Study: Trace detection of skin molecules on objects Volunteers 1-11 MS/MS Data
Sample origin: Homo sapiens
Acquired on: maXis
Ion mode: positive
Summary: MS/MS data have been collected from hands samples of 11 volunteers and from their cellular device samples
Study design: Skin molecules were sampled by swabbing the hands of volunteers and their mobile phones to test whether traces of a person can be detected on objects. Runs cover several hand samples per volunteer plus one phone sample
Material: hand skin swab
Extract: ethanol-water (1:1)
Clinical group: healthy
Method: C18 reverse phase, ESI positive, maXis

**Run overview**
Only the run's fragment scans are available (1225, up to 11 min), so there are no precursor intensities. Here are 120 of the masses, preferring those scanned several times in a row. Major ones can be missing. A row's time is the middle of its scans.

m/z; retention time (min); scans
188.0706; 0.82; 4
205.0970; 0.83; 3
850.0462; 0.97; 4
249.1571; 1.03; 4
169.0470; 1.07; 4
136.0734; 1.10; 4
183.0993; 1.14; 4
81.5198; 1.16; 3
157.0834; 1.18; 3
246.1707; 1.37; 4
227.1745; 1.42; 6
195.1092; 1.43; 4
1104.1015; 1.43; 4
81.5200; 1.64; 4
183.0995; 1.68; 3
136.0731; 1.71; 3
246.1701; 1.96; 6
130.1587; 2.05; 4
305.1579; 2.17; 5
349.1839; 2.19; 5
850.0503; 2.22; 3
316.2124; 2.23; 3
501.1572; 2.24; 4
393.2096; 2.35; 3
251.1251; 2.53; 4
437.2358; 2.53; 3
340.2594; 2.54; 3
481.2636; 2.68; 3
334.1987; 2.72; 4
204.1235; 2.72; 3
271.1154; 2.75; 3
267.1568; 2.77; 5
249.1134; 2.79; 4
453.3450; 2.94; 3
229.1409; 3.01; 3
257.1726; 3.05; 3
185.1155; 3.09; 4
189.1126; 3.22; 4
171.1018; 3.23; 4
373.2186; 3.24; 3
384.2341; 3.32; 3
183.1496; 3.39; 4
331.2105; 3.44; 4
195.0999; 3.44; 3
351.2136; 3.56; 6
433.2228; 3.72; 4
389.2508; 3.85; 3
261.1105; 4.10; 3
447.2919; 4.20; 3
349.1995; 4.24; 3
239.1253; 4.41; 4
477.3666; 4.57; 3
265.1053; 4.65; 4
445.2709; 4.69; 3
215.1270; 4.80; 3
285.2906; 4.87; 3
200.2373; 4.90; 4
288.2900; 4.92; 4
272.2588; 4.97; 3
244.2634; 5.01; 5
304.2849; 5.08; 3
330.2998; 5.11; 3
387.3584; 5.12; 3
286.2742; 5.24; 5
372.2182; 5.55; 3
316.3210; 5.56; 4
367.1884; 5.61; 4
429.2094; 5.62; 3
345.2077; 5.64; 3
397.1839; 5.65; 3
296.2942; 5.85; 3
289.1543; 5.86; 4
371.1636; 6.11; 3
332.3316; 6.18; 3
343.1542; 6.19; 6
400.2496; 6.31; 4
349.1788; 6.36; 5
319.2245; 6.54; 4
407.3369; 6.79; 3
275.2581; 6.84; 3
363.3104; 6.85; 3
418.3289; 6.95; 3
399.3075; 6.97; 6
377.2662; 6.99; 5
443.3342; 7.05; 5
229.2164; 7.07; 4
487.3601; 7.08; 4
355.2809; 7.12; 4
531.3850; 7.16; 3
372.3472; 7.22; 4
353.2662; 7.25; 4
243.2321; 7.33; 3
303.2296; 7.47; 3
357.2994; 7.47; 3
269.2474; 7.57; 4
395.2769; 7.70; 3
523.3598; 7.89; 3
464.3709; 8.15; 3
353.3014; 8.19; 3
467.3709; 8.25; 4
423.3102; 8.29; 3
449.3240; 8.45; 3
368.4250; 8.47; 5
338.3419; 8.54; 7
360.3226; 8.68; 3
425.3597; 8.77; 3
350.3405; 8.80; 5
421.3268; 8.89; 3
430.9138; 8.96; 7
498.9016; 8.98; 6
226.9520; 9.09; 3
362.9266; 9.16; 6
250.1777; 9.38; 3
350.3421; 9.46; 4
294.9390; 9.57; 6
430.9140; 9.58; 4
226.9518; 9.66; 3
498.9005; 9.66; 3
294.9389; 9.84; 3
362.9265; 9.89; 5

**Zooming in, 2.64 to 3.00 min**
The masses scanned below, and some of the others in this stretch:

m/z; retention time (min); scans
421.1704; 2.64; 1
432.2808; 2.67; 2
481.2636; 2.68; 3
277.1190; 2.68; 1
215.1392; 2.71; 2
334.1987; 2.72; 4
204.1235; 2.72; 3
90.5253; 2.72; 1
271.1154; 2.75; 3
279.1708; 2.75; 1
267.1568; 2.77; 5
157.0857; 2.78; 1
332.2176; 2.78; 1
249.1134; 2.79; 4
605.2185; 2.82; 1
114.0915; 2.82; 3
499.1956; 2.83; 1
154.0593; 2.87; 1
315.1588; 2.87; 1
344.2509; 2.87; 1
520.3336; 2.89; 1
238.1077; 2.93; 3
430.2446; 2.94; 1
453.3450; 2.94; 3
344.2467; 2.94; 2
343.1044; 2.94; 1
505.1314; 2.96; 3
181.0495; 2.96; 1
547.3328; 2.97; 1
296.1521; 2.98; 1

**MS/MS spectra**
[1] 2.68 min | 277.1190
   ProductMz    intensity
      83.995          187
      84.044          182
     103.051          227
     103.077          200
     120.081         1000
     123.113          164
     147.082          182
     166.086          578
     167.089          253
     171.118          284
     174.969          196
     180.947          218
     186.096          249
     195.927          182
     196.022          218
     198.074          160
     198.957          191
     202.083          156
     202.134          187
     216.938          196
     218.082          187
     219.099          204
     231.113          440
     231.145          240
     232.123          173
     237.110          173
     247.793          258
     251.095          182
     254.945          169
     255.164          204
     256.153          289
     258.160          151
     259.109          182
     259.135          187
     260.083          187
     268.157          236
Tentative formulas, best first: C14H17N2O4+, score 0.28. By mass alone: 120.081 C8H10N+, 84.044 C4H6NO+.

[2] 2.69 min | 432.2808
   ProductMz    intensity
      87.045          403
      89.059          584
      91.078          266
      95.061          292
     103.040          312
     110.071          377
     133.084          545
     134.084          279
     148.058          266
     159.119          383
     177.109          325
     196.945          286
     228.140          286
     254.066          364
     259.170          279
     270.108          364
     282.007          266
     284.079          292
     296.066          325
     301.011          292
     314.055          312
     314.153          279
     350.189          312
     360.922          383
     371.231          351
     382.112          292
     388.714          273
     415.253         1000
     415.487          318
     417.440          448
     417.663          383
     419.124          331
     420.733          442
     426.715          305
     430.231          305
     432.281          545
Ion formula probably C18H42NO10+. This spectrum alone may not be enough to confirm it. Some main peaks are unassigned, so the spectrum may be mixed.

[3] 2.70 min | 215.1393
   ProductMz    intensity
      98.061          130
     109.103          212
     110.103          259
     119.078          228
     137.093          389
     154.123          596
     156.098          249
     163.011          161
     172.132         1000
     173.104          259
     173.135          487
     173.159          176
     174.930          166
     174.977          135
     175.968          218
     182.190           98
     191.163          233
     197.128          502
Mass differences fit HNCO to 172.132. By mass alone: 98.061 C5H8NO+.

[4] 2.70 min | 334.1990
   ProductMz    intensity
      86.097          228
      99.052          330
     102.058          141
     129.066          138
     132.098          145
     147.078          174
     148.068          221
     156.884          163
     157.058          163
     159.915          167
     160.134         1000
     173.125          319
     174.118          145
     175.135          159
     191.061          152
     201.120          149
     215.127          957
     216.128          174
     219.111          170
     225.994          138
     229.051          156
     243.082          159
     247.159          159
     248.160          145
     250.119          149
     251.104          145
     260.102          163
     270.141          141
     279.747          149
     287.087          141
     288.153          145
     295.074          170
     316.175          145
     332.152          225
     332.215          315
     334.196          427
Mass differences fit C2H6O to 288.153. By mass alone: 160.134 C8H18NO2+, 86.097 C5H12N+.

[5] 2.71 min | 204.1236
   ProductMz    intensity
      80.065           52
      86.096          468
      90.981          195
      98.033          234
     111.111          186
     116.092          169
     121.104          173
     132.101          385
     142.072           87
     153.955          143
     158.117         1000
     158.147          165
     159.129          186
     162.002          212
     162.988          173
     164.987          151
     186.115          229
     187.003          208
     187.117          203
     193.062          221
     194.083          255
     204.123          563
Ion formula probably C9H18NO4+.

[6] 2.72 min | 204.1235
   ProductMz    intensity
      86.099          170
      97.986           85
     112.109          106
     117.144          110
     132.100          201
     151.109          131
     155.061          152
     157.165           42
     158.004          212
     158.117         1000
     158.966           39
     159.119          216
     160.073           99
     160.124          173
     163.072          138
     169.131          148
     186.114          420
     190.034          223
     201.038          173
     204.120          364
Ion formula probably C9H18NO4+. A better scan would help confirm this. Some main peaks are unassigned, so the spectrum may be mixed.

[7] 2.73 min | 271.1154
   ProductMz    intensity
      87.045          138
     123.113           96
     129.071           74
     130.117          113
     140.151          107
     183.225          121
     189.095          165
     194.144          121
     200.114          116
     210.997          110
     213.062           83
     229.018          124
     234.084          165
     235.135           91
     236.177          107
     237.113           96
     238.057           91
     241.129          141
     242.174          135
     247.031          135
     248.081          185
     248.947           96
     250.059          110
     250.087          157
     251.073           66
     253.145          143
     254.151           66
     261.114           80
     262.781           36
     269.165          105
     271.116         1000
Mass differences fit HCl to 235.135. By mass alone: 129.071 C10H9+, 87.045 C4H7O2+.

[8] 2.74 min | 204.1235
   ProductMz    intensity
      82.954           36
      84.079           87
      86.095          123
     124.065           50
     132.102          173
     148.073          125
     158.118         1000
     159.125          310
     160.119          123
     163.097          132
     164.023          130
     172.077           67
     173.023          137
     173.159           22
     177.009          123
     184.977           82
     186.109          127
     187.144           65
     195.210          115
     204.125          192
Ion formula probably C9H18NO4+. Confidence 0.77. Likely class: Carboxylic acids and derivatives. A better scan would help confirm this.
Peak assignments:
- 163.097: C7H15O4+ (loss of C2H3N)
- 158.118: C8H16NO2+ (loss of CH2O2)
- 132.102: C6H14NO2+ (loss of C3H4O2)
- 86.095: C5H12N+

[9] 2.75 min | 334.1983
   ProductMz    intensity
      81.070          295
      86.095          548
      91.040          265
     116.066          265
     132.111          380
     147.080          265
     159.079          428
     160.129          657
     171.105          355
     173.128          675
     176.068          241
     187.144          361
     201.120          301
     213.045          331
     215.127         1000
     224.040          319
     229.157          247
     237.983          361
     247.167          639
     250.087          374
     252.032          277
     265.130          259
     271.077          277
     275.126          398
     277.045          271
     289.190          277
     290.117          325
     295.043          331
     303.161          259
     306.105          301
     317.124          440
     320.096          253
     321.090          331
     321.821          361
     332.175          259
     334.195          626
By mass alone: 86.095 C5H12N+, 81.070 C6H9+.

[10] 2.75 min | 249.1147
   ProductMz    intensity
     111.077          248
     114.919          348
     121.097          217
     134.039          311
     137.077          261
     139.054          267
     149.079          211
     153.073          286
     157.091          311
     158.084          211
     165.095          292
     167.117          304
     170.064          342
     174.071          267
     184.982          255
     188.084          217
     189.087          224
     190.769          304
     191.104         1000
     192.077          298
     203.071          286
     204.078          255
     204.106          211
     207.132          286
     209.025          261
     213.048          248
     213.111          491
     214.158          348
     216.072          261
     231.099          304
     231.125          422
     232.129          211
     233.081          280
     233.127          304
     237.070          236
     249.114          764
Ion formula probably C14H17O4+. Some main peaks are unassigned, so the spectrum may be mixed.

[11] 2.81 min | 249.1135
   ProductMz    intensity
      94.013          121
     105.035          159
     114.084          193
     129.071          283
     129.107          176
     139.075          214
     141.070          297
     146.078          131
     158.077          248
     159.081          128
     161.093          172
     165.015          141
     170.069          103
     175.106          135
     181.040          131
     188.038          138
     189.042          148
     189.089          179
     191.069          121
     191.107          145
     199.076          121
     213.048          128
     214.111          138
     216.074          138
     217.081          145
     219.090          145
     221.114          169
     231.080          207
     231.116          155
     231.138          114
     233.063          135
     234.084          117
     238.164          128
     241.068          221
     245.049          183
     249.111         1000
Ion formula probably C14H17O4+. Some main peaks are unassigned, so the spectrum may be mixed.

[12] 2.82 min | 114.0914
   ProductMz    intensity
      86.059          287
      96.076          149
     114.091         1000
C6H12NO+; most likely C6H11NO as [M+H]+. No structure assigned. A better scan would help confirm this. Confidence 0.84.
Ranked candidates for C6H11NO [M+H]+:
- 1-Ethyl-2-pyrrolidinone, CCN1CCCC1=O (0.11)
- something else (0.89)
Peak assignments:
- 114.091: precursor
- 86.059: C4H8NO+ (loss of C2H4)

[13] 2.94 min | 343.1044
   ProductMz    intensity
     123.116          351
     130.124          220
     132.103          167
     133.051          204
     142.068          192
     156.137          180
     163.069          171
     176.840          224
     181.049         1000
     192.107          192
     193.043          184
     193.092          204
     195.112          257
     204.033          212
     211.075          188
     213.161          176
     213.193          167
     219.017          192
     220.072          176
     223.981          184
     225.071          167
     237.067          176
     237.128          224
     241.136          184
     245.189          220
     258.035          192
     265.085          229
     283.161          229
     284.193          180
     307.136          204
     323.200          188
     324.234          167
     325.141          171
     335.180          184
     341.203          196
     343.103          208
Ion formula probably C15H19O9+. A better scan would help confirm this. Some main peaks are unassigned, so the spectrum may be mixed.

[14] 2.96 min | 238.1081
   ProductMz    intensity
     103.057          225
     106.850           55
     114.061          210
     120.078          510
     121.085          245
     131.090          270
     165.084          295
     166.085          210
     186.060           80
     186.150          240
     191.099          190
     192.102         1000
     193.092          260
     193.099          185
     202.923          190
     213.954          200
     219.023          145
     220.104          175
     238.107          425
Tentatively N-lactoyl-phenylalanine, CC(O)C(=O)NC(Cc1ccccc1)C(=O)O or a related isomer (C12H15NO4, [M+H]+).

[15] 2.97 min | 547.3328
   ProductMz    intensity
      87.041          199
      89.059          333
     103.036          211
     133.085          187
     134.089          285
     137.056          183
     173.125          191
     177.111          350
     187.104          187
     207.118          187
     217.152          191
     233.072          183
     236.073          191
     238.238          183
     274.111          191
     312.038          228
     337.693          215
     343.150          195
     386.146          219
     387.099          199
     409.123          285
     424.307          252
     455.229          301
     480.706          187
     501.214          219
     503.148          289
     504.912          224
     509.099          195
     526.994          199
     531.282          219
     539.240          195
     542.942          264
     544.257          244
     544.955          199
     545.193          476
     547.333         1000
Ion formula probably C24H51O13+. A better scan would help confirm this. Some main peaks are unassigned, so the spectrum may be mixed.

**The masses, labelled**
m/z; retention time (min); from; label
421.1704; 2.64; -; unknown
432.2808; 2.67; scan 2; tentatively C18H42NO10+ (the spectrum may be mixed)
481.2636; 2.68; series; likely an ethoxylated polymer, one of a series with steps of C2H4O
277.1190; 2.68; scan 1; unknown
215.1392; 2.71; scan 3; unknown
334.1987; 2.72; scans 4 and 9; unknown
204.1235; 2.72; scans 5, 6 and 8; tentatively C9H18NO4+
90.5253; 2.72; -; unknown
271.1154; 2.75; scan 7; unknown
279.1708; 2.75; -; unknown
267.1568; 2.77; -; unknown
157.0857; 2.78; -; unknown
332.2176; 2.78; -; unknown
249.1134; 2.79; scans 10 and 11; tentatively C14H17O4+ (the spectrum may be mixed)
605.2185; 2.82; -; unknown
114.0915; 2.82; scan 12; probably C6H11NO [M+H]+
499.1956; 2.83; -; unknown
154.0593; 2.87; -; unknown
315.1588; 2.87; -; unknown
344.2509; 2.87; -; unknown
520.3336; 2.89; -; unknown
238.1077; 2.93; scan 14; tentatively N-lactoyl-phenylalanine or an isomer, C12H15NO4 [M+H]+
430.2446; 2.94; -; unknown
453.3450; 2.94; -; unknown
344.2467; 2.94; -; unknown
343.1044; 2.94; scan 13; tentatively C15H19O9+ (the spectrum may be mixed)
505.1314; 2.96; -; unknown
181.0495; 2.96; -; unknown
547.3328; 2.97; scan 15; tentatively C24H51O13+ (the spectrum may be mixed)
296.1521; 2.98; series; likely an ethoxylated polymer, one of a series with steps of C2H4O